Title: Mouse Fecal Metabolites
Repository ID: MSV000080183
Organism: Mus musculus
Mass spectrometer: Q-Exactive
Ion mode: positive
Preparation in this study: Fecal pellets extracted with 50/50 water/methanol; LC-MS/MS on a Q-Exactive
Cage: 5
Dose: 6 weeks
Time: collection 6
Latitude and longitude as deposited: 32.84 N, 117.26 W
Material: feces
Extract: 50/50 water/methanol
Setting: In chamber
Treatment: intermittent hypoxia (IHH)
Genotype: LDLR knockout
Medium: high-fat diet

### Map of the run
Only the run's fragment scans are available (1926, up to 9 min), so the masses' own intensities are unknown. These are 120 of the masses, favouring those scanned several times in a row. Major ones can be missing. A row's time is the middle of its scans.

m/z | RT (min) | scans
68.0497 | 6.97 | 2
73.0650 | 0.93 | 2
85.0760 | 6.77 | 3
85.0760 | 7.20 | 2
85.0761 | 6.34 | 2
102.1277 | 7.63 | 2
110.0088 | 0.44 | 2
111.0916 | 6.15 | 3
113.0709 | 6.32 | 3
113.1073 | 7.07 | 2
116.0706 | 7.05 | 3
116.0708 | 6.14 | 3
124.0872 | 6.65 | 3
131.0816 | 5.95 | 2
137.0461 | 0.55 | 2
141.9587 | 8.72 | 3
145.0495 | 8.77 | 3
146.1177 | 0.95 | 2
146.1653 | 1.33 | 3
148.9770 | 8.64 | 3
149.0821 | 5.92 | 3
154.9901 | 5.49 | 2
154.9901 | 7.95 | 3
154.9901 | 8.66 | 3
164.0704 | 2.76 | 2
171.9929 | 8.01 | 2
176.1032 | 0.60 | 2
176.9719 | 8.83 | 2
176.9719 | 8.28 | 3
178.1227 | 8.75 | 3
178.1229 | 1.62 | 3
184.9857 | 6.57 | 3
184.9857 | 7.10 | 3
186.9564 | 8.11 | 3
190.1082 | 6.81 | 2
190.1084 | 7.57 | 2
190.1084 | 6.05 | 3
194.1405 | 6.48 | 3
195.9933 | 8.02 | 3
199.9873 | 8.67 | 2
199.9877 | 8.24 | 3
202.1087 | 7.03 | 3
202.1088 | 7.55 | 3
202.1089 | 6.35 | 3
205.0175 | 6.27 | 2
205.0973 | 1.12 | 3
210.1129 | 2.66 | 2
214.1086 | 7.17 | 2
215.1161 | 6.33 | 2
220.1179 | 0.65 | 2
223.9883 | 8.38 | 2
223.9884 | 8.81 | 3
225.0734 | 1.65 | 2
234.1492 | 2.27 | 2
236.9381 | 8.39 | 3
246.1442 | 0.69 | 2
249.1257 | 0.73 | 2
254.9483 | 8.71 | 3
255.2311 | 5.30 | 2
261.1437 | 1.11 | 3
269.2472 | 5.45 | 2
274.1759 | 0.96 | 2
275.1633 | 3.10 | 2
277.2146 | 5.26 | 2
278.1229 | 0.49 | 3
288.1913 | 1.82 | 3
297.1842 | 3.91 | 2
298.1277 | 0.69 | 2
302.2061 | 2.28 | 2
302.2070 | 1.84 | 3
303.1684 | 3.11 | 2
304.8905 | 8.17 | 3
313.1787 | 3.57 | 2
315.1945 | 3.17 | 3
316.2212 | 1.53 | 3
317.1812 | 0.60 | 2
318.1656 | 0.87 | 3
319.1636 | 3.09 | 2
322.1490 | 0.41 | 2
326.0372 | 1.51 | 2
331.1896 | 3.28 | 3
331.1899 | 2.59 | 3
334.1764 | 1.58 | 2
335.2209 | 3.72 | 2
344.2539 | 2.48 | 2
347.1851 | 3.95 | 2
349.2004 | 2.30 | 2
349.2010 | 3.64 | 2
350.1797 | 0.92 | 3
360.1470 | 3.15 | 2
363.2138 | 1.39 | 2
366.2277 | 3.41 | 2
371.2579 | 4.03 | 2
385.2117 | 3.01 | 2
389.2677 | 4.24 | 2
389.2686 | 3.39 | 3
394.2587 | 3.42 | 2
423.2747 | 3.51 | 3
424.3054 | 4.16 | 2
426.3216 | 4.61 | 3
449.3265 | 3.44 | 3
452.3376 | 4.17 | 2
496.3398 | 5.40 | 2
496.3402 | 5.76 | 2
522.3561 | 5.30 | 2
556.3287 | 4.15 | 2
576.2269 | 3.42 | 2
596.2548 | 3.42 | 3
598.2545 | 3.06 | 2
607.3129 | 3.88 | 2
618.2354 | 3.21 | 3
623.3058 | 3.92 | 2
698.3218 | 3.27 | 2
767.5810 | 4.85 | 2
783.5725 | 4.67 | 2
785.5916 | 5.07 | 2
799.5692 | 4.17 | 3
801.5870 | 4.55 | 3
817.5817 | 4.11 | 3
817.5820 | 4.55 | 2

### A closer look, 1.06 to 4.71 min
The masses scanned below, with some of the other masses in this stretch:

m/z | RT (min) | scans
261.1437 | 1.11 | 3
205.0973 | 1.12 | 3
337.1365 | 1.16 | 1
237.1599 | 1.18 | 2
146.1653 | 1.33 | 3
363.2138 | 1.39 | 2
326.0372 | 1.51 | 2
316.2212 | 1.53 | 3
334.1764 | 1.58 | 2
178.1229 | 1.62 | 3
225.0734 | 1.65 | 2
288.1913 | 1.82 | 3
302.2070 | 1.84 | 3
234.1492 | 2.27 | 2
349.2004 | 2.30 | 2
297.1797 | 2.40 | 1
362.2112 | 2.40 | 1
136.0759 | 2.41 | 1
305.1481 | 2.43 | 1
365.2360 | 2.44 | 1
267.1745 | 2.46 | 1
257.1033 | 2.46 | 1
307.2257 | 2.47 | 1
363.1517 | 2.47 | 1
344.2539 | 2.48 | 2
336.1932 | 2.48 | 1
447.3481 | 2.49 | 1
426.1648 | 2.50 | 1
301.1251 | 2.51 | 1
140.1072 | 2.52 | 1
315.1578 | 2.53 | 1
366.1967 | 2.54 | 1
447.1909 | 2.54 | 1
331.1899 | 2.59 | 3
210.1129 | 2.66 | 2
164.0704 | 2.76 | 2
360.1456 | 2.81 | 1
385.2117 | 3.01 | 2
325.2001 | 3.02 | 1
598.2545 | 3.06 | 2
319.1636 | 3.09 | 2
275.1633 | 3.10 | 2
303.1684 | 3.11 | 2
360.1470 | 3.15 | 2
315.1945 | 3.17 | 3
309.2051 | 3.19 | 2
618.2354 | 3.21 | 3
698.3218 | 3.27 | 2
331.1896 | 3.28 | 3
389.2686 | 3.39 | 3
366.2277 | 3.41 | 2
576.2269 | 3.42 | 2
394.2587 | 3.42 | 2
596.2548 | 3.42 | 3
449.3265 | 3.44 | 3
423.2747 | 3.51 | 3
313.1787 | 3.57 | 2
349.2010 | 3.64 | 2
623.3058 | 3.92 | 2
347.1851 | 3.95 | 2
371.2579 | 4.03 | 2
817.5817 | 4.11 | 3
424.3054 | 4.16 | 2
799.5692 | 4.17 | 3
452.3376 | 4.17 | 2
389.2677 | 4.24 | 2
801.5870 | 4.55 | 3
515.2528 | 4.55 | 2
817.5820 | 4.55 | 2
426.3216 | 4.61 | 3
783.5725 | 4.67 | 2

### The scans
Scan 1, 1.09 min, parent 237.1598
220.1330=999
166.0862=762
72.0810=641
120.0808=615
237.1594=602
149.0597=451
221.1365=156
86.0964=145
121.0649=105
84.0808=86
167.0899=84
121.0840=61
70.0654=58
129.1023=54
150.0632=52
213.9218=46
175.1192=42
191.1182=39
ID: C13H21N2O2+; most likely C13H20N2O2 as [M+H]+. No structure assigned. (p = 0.97).
Structure candidates for C13H20N2O2 [M+H]+, most likely first:
19% N-(4-aminobutyl)-3-(2-hydroxyphenyl)propanamide, NCCCCNC(=O)CCc1ccccc1O
18% N-(4-aminobutyl)-3-(4-hydroxyphenyl)propanimidic acid, NCCCCNC(=O)CCc1ccc(O)cc1
63% none of these
Fragment ions:
m/z 237.1594 C13H21N2O2+ (precursor)
m/z 220.1330 C13H18NO2+ (NH3 lost)
m/z 166.0862 C9H12NO2+ (C4H9N lost)
m/z 149.0597 C9H9O2+ (C4H12N2 lost)
m/z 129.1023 C6H13N2O+
m/z 121.0649 C8H9O+
m/z 120.0808 C8H10N+
m/z 86.0964 C5H12N+
m/z 84.0808 C5H10N+
m/z 72.0810 C4H10N+
m/z 70.0654 C4H8N+

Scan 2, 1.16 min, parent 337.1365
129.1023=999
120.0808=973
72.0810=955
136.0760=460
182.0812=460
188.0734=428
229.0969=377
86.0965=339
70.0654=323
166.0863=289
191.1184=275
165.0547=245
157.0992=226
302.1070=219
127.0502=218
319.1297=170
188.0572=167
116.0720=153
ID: Ion formula C14H22N2NaO6+; adduct and structure open. This ion alone may not settle the call. (p = 0.91).
Fragment ions:
m/z 229.0969 C13H13N2O2+
m/z 191.1184 C11H15N2O+
m/z 182.0812 C9H12NO3+
m/z 166.0863 C9H12NO2+
m/z 165.0547 C9H9O3+
m/z 136.0760 C8H10NO+
m/z 129.1023 C6H13N2O+
m/z 127.0502 C5H7N2O2+
m/z 120.0808 C8H10N+
m/z 86.0965 C5H12N+
m/z 72.0810 C4H10N+
m/z 70.0654 C4H8N+

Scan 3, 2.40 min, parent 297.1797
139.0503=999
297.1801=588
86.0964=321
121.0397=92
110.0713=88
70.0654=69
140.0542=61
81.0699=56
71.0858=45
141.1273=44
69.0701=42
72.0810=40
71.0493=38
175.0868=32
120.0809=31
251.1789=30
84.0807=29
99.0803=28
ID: Tentative composition C15H25N2O4+. This ion alone may not settle the call. (p = 0.82).
Fragment ions:
m/z 297.1801 C15H25N2O4+ (precursor)
m/z 141.1273 C9H17O+
m/z 139.0503 C6H7N2O2+
m/z 121.0397 C6H5N2O+
m/z 86.0964 C5H12N+
m/z 81.0699 C6H9+
m/z 72.0810 C4H10N+
m/z 71.0858 C5H11+
m/z 70.0654 C4H8N+
m/z 69.0701 C5H9+

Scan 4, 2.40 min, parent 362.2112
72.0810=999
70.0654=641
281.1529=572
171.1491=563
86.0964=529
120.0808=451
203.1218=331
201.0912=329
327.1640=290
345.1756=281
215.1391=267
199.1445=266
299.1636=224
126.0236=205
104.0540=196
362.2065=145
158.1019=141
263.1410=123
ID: C16H32N3O4S+; most likely C16H31N3O4S as [M+H]+. No structure assigned. A better scan would help confirm this. (p = 0.71).
Structure candidates for C16H31N3O4S [M+H]+, most likely first:
7% Met-Ile-Val, CCC(C)C(NC(=O)C(N)CCSC)C(=O)NC(C(=O)O)C(C)C
6% Met-Leu-Val, CSCCC(N)C(=O)NC(CC(C)C)C(=O)NC(C(=O)O)C(C)C
87% none of these
Fragment ions:
m/z 281.1529 C11H25N2O4S+ (C5H7N lost)
m/z 263.1410 C11H23N2O3S+ (C5H9NO lost)
m/z 215.1391 C10H19N2O3+
m/z 203.1218 C9H19N2OS+
m/z 199.1445 C10H19N2O2+
m/z 171.1491 C9H19N2O+
m/z 126.0236 C5H6N2S+•
m/z 120.0808 C8H10N+
m/z 104.0540 C4H10NS+
m/z 86.0964 C5H12N+
m/z 72.0810 C4H10N+
m/z 70.0654 C4H8N+

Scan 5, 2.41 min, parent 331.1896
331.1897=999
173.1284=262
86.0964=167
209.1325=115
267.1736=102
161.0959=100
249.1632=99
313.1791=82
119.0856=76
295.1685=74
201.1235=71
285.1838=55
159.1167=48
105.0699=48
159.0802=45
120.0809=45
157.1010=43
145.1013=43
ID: Mass differences fit H2O to 313.1791, 2 H2O to 295.1685, CH2O2 to 285.1838, CH2O2 + H2O to 267.1736. By mass alone: 159.1167 C12H15+, 157.1010 C12H13+, 145.1013 C11H13+, 120.0809 C8H10N+, 119.0856 C9H11+, 105.0699 C8H9+, 86.0964 C5H12N+. No formula scored well. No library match.

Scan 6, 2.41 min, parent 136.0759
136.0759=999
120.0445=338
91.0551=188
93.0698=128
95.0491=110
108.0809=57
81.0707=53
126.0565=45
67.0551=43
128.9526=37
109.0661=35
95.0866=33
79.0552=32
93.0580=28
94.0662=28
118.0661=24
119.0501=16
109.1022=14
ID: Ion formula C8H10NO+; adduct and structure open. (p = 1.00).
Fragment ions:
m/z 136.0759 C8H10NO+ (precursor)
m/z 120.0445 C7H6NO+ (CH4 lost)
m/z 119.0501 C8H7O+ (NH3 lost)
m/z 118.0661 C8H8N+ (H2O lost)
m/z 108.0809 C7H10N+ (CO lost)
m/z 95.0491 C6H7O+ (C2H3N lost)
m/z 94.0662 C6H8N+ (C2H2O lost)
m/z 93.0698 C7H9+ (HNCO lost)
m/z 91.0551 C7H7+ (CH3NO lost)
m/z 81.0707 C6H9+ (C2HNO lost)
m/z 79.0552 C6H7+ (C2H3NO lost)
m/z 67.0551 C5H7+ (C3H3NO lost)

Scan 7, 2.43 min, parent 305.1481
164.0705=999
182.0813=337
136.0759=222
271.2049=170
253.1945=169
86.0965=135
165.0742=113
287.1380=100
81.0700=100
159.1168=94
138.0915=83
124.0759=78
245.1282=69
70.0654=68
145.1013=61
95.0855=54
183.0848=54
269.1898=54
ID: Mass differences fit H2O to 287.1380. By mass alone: 159.1168 C12H15+, 145.1013 C11H13+, 95.0855 C7H11+, 86.0965 C5H12N+, 81.0700 C6H9+, 70.0654 C4H8N+. Candidate ion formulas, none certain: C16H21N2O4+, score 0.46. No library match.

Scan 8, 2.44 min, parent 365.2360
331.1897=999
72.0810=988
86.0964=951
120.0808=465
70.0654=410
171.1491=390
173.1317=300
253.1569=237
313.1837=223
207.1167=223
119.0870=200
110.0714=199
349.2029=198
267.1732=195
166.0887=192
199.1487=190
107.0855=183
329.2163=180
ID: Mass differences fit 2 H2O to 329.2163. By mass alone: 120.0808 C8H10N+, 107.0855 C8H11+, 86.0964 C5H12N+, 72.0810 C4H10N+, 70.0654 C4H8N+. No formula scored well. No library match.

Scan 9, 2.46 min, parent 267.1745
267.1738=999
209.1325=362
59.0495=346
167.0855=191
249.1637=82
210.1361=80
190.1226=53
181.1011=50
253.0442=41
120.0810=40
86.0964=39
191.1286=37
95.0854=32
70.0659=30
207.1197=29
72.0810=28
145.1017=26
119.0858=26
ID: Mass differences fit H2O to 249.1637. By mass alone: 145.1017 C11H13+, 119.0858 C9H11+, 95.0854 C7H11+, 86.0964 C5H12N+, 72.0810 C4H10N+, 59.0495 C3H7O+. No formula scored well. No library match.

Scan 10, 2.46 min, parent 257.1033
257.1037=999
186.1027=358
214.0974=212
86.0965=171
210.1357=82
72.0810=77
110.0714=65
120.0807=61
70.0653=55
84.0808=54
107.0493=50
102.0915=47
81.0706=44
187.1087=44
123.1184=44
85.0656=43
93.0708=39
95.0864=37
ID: [M+H]+ of C13H12N4O2, probably Lumiflavin, Cc1cc2nc3c(O)nc(=O)nc-3n(C)c2cc1C. (p = 0.75). Class: Pteridines and derivatives.
Structure candidates for C13H12N4O2 [M+H]+, most likely first:
75% Lumiflavin, Cc1cc2nc3c(O)nc(=O)nc-3n(C)c2cc1C
25% none of these
Fragment ions:
m/z 257.1037 C13H13N4O2+ (precursor)
m/z 214.0974 C12H12N3O+ (HNCO lost)
m/z 186.1027 C11H12N3+ (C2HNO2 lost)
m/z 120.0807 C8H10N+
m/z 110.0714 C5H8N3+
m/z 107.0493 C7H7O+
m/z 93.0708 C7H9+
m/z 85.0656 C5H9O+
m/z 81.0706 C6H9+
m/z 70.0653 C4H8N+

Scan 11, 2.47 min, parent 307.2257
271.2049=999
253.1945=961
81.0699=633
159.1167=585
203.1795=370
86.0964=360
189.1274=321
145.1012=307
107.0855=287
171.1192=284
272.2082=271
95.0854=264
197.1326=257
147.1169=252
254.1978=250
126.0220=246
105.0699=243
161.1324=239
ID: Mass differences fit 2 H2O to 271.2049, 3 H2O to 253.1945. By mass alone: 161.1324 C12H17+, 159.1167 C12H15+, 147.1169 C11H15+, 145.1012 C11H13+, 107.0855 C8H11+, 105.0699 C8H9+, 95.0854 C7H11+, 86.0964 C5H12N+, 81.0699 C6H9+. No formula scored well. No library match.

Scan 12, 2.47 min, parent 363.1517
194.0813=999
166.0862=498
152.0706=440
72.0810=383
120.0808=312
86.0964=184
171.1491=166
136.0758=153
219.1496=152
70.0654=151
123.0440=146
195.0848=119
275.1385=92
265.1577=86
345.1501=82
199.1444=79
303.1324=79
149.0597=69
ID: C18H23N2O6+; most likely C18H22N2O6 as [M+H]+. No structure assigned. (p = 0.92).
Fragment ions:
m/z 303.1324 C16H19N2O4+ (C2H4O2 lost)
m/z 275.1385 C15H19N2O3+ (C3H4O3 lost)
m/z 219.1496 C13H19N2O+
m/z 199.1444 C10H19N2O2+
m/z 194.0813 C10H12NO3+
m/z 166.0862 C9H12NO2+
m/z 152.0706 C8H10NO2+
m/z 149.0597 C9H9O2+
m/z 136.0758 C8H10NO+
m/z 123.0440 C7H7O2+
m/z 120.0808 C8H10N+
m/z 86.0964 C5H12N+
m/z 72.0810 C4H10N+
m/z 70.0654 C4H8N+

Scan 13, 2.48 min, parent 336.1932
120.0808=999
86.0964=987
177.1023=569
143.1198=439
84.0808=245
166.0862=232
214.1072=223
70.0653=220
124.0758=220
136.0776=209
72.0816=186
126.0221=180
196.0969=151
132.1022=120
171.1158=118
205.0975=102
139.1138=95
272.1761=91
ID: Tentatively Gly-Leu-Phe, CC(C)CC(NC(=O)CN)C(=O)NC(Cc1ccccc1)C(=O)O or a related isomer (C17H25N3O4, [M+H]+). (p = 0.51).
Structure candidates for C17H25N3O4 [M+H]+, most likely first:
28% Gly-Leu-Phe, CC(C)CC(NC(=O)CN)C(=O)NC(Cc1ccccc1)C(=O)O
5% Gly-Phe-Leu, CC(C)CC(NC(=O)C(Cc1ccccc1)NC(=O)CN)C(=O)O
5% Gly-Phe-Ile, CCC(C)C(NC(=O)C(Cc1ccccc1)NC(=O)CN)C(=O)O
5% Gly-Ile-Phe, CCC(C)C(NC(=O)CN)C(=O)NC(Cc1ccccc1)C(=O)O
57% none of these
Fragment ions:
m/z 272.1761 C16H22N3O+ (CH2O2 + H2O lost)
m/z 214.1072 C10H16NO4+
m/z 205.0975 C11H13N2O2+
m/z 196.0969 C10H14NO3+
m/z 177.1023 C10H13N2O+
m/z 171.1158 C13H15+
m/z 166.0862 C9H12NO2+
m/z 132.1022 C6H14NO2+
m/z 124.0758 C7H10NO+
m/z 120.0808 C8H10N+
m/z 86.0964 C5H12N+
m/z 84.0808 C5H10N+
m/z 72.0816 C4H10N+
m/z 70.0653 C4H8N+

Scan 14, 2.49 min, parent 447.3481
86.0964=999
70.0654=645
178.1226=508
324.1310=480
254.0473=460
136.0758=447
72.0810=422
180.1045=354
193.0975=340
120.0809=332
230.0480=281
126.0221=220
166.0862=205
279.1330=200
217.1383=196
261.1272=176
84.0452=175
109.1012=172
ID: By mass alone: 120.0809 C8H10N+, 109.1012 C8H13+, 86.0964 C5H12N+, 84.0452 C4H6NO+, 72.0810 C4H10N+, 70.0654 C4H8N+. No formula scored well. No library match.

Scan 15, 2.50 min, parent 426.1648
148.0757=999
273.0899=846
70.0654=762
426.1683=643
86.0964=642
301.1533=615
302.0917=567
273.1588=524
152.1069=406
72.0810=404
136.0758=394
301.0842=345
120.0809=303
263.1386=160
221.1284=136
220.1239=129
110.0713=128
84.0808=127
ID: By mass alone: 120.0809 C8H10N+, 86.0964 C5H12N+, 84.0808 C5H10N+, 72.0810 C4H10N+, 70.0654 C4H8N+. Candidate ion formulas, none certain: C22H24N3O6+, score 0.32. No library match.

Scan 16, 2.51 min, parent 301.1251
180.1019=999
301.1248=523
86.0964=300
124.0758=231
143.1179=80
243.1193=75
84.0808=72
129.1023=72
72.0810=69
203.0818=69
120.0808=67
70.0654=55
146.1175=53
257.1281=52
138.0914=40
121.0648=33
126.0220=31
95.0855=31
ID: By mass alone: 120.0808 C8H10N+, 86.0964 C5H12N+, 84.0808 C5H10N+, 72.0810 C4H10N+, 70.0654 C4H8N+. No formula scored well. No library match.

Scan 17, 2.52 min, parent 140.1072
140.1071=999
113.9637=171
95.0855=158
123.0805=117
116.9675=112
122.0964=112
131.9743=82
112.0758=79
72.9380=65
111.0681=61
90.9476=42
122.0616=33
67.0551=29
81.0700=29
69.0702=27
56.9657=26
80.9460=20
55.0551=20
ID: Ion formula C8H14NO+; adduct and structure open. (p = 0.91).
Fragment ions:
m/z 140.1071 C8H14NO+ (precursor)
m/z 123.0805 C8H11O+ (NH3 lost)
m/z 122.0964 C8H12N+ (H2O lost)
m/z 112.0758 C6H10NO+ (C2H4 lost)
m/z 95.0855 C7H11+ (CH3NO lost)
m/z 81.0700 C6H9+ (C2H5NO lost)
m/z 69.0702 C5H9+ (C3H5NO lost)
m/z 67.0551 C5H7+ (C3H7NO lost)
m/z 55.0551 C4H7+ (C4H7NO lost)

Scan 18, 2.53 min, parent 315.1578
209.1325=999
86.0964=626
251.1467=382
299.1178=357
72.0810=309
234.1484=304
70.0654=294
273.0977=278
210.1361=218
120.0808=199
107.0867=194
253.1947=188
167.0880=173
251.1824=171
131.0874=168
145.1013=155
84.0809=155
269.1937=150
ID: By mass alone: 145.1013 C11H13+, 120.0808 C8H10N+, 107.0867 C8H11+, 86.0964 C5H12N+, 84.0809 C5H10N+, 72.0810 C4H10N+, 70.0654 C4H8N+. No formula scored well. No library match.

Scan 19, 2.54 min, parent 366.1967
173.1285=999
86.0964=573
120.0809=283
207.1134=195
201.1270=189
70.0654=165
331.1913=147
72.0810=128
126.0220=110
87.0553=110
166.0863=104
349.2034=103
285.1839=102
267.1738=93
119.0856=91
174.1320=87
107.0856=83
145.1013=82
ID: By mass alone: 145.1013 C11H13+, 120.0809 C8H10N+, 119.0856 C9H11+, 107.0856 C8H11+, 87.0553 C3H7N2O+, 86.0964 C5H12N+, 72.0810 C4H10N+, 70.0654 C4H8N+. No formula scored well. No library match.

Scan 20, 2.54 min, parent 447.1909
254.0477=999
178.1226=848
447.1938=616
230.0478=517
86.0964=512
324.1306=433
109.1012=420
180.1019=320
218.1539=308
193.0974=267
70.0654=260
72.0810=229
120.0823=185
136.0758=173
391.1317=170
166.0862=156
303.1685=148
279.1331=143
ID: By mass alone: 109.1012 C8H13+, 86.0964 C5H12N+, 72.0810 C4H10N+, 70.0654 C4H8N+. No formula scored well. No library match.

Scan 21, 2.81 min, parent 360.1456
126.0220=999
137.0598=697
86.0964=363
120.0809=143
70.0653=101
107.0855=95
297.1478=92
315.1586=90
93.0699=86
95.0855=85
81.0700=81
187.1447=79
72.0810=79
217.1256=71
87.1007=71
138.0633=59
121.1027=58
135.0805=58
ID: C16H26NO6S+; most likely C16H25NO6S as [M+H]+. No structure assigned. (p = 0.93).
Structure candidates for C16H25NO6S [M+H]+, most likely first:
19% COc1cc(CCCCCCC(=O)NCCS(=O)(=O)O)ccc1O (in silico)
81% none of these
Fragment ions:
m/z 217.1256 C11H21O2S+
m/z 137.0598 C8H9O2+
m/z 135.0805 C9H11O+
m/z 126.0220 C2H8NO3S+
m/z 120.0809 C8H10N+
m/z 107.0855 C8H11+
m/z 95.0855 C7H11+
m/z 93.0699 C7H9+
m/z 86.0964 C5H12N+
m/z 81.0700 C6H9+
m/z 72.0810 C4H10N+
m/z 70.0653 C4H8N+

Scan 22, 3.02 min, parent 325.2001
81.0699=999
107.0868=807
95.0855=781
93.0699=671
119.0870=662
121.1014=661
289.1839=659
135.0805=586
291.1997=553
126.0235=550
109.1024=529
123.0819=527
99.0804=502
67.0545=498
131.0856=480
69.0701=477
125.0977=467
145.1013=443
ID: Ion formula C18H29O5+; adduct and structure open. (p = 1.00).
Fragment ions:
m/z 145.1013 C11H13+
m/z 135.0805 C9H11O+
m/z 131.0856 C10H11+
m/z 121.1014 C9H13+
m/z 99.0804 C6H11O+
m/z 95.0855 C7H11+
m/z 93.0699 C7H9+
m/z 81.0699 C6H9+
m/z 69.0701 C5H9+
m/z 67.0545 C5H7+

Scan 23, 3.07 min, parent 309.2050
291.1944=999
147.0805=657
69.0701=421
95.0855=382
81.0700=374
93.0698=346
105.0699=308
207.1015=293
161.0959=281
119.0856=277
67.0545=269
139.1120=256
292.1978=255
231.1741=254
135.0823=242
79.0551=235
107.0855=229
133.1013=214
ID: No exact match. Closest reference: FA 18:2;O3 ([M+H-H2O]+ 311.2217), shifted by -2.0157 (-H2). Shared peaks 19, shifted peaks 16. That gives C18H29O4+. The scaffold is a hypothesis.
Fragment ions:
m/z 291.1944 C18H27O3+ (H2O lost)
m/z 161.0959 C11H13O+
m/z 147.0805 C10H11O+
m/z 133.1013 C10H13+
m/z 119.0856 C9H11+
m/z 107.0855 C8H11+
m/z 105.0699 C8H9+
m/z 95.0855 C7H11+
m/z 93.0698 C7H9+
m/z 81.0700 C6H9+
m/z 79.0551 C6H7+
m/z 69.0701 C5H9+
m/z 67.0545 C5H7+

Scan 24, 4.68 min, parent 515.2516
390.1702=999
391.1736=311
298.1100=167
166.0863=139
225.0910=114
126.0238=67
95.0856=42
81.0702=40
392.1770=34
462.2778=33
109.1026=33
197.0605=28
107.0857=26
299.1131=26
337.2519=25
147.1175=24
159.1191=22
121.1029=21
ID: Best formula C32H32F2N2O2 as [M+H]+; not identified further.
Fragment ions:
m/z 390.1702 C27H22N2O+•
m/z 225.0910 C15H13O2+
m/z 166.0863 C9H12NO2+
m/z 95.0856 C7H11+
m/z 81.0702 C6H9+

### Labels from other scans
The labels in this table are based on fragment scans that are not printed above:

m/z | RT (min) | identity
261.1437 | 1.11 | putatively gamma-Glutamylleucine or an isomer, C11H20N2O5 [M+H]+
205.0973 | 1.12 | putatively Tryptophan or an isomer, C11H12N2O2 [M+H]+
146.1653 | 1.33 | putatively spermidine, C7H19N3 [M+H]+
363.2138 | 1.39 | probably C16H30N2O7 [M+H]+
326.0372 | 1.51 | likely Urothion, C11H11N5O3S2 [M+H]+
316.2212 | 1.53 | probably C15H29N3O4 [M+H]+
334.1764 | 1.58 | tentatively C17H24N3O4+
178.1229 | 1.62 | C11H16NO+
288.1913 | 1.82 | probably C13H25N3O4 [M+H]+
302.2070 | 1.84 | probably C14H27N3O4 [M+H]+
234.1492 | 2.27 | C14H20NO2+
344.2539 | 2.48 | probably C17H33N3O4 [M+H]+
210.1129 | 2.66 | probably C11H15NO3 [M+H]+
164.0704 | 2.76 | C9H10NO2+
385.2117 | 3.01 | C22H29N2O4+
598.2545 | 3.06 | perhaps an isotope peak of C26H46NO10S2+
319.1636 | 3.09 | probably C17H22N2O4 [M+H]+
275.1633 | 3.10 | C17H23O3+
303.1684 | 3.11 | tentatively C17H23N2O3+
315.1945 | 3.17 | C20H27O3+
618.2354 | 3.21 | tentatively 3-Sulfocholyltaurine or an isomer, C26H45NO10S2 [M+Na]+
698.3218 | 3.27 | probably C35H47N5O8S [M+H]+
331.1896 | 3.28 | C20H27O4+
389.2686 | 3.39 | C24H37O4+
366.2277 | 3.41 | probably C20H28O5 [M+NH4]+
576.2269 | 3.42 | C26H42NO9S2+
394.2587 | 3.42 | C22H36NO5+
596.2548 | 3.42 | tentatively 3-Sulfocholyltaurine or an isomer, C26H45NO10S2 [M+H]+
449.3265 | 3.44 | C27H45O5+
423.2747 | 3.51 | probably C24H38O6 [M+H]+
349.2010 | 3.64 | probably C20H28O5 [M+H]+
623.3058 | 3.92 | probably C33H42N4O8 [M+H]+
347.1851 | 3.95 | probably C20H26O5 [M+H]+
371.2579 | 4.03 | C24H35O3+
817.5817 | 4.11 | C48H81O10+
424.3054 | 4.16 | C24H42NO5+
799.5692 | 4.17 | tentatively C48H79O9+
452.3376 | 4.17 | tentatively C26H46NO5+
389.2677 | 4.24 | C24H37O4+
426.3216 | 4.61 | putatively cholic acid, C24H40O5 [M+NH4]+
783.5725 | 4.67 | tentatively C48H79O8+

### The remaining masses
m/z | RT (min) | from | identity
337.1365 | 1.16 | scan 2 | probably C14H22N2NaO6+
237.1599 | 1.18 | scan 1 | probably C13H20N2O2 [M+H]+
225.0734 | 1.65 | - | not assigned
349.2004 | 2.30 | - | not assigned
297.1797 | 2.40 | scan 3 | tentatively C15H25N2O4+
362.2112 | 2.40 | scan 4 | probably C16H31N3O4S [M+H]+
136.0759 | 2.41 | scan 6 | C8H10NO+
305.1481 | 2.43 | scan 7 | not assigned
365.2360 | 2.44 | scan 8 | not assigned
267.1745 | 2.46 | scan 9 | not assigned
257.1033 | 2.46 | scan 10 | likely Lumiflavin, C13H12N4O2 [M+H]+
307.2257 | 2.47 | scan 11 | not assigned
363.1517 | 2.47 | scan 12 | probably C18H22N2O6 [M+H]+
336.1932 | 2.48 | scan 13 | tentatively Gly-Leu-Phe or an isomer, C17H25N3O4 [M+H]+
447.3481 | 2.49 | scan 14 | not assigned
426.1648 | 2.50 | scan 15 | not assigned
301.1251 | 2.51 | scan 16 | not assigned
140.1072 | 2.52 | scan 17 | C8H14NO+
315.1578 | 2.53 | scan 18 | not assigned
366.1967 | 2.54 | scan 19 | not assigned
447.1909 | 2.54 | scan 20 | not assigned
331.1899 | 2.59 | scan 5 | not assigned
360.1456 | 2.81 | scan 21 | probably C16H25NO6S [M+H]+
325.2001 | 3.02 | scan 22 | C18H29O5+
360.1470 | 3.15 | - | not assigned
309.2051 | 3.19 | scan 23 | C18H29O4+
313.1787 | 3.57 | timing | probably [M+H-2H2O]+ of the molecule that gives 349.2010 (C20H28O5)
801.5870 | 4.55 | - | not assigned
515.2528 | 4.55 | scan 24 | probably C32H32F2N2O2 [M+H]+
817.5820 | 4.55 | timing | probably [2M+H]+ of the molecule that gives 426.3216 (putatively cholic acid)

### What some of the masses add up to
- At 3.64 min, 2 masses probably come from one molecule, C20H28O5: 349.2010 [M+H]+ and 313.1787 [M+H-2H2O]+.
- At 4.61 min, 2 masses probably come from one molecule, putatively cholic acid (C24H40O5): 426.3216 [M+NH4]+ and 817.5820 [2M+H]+.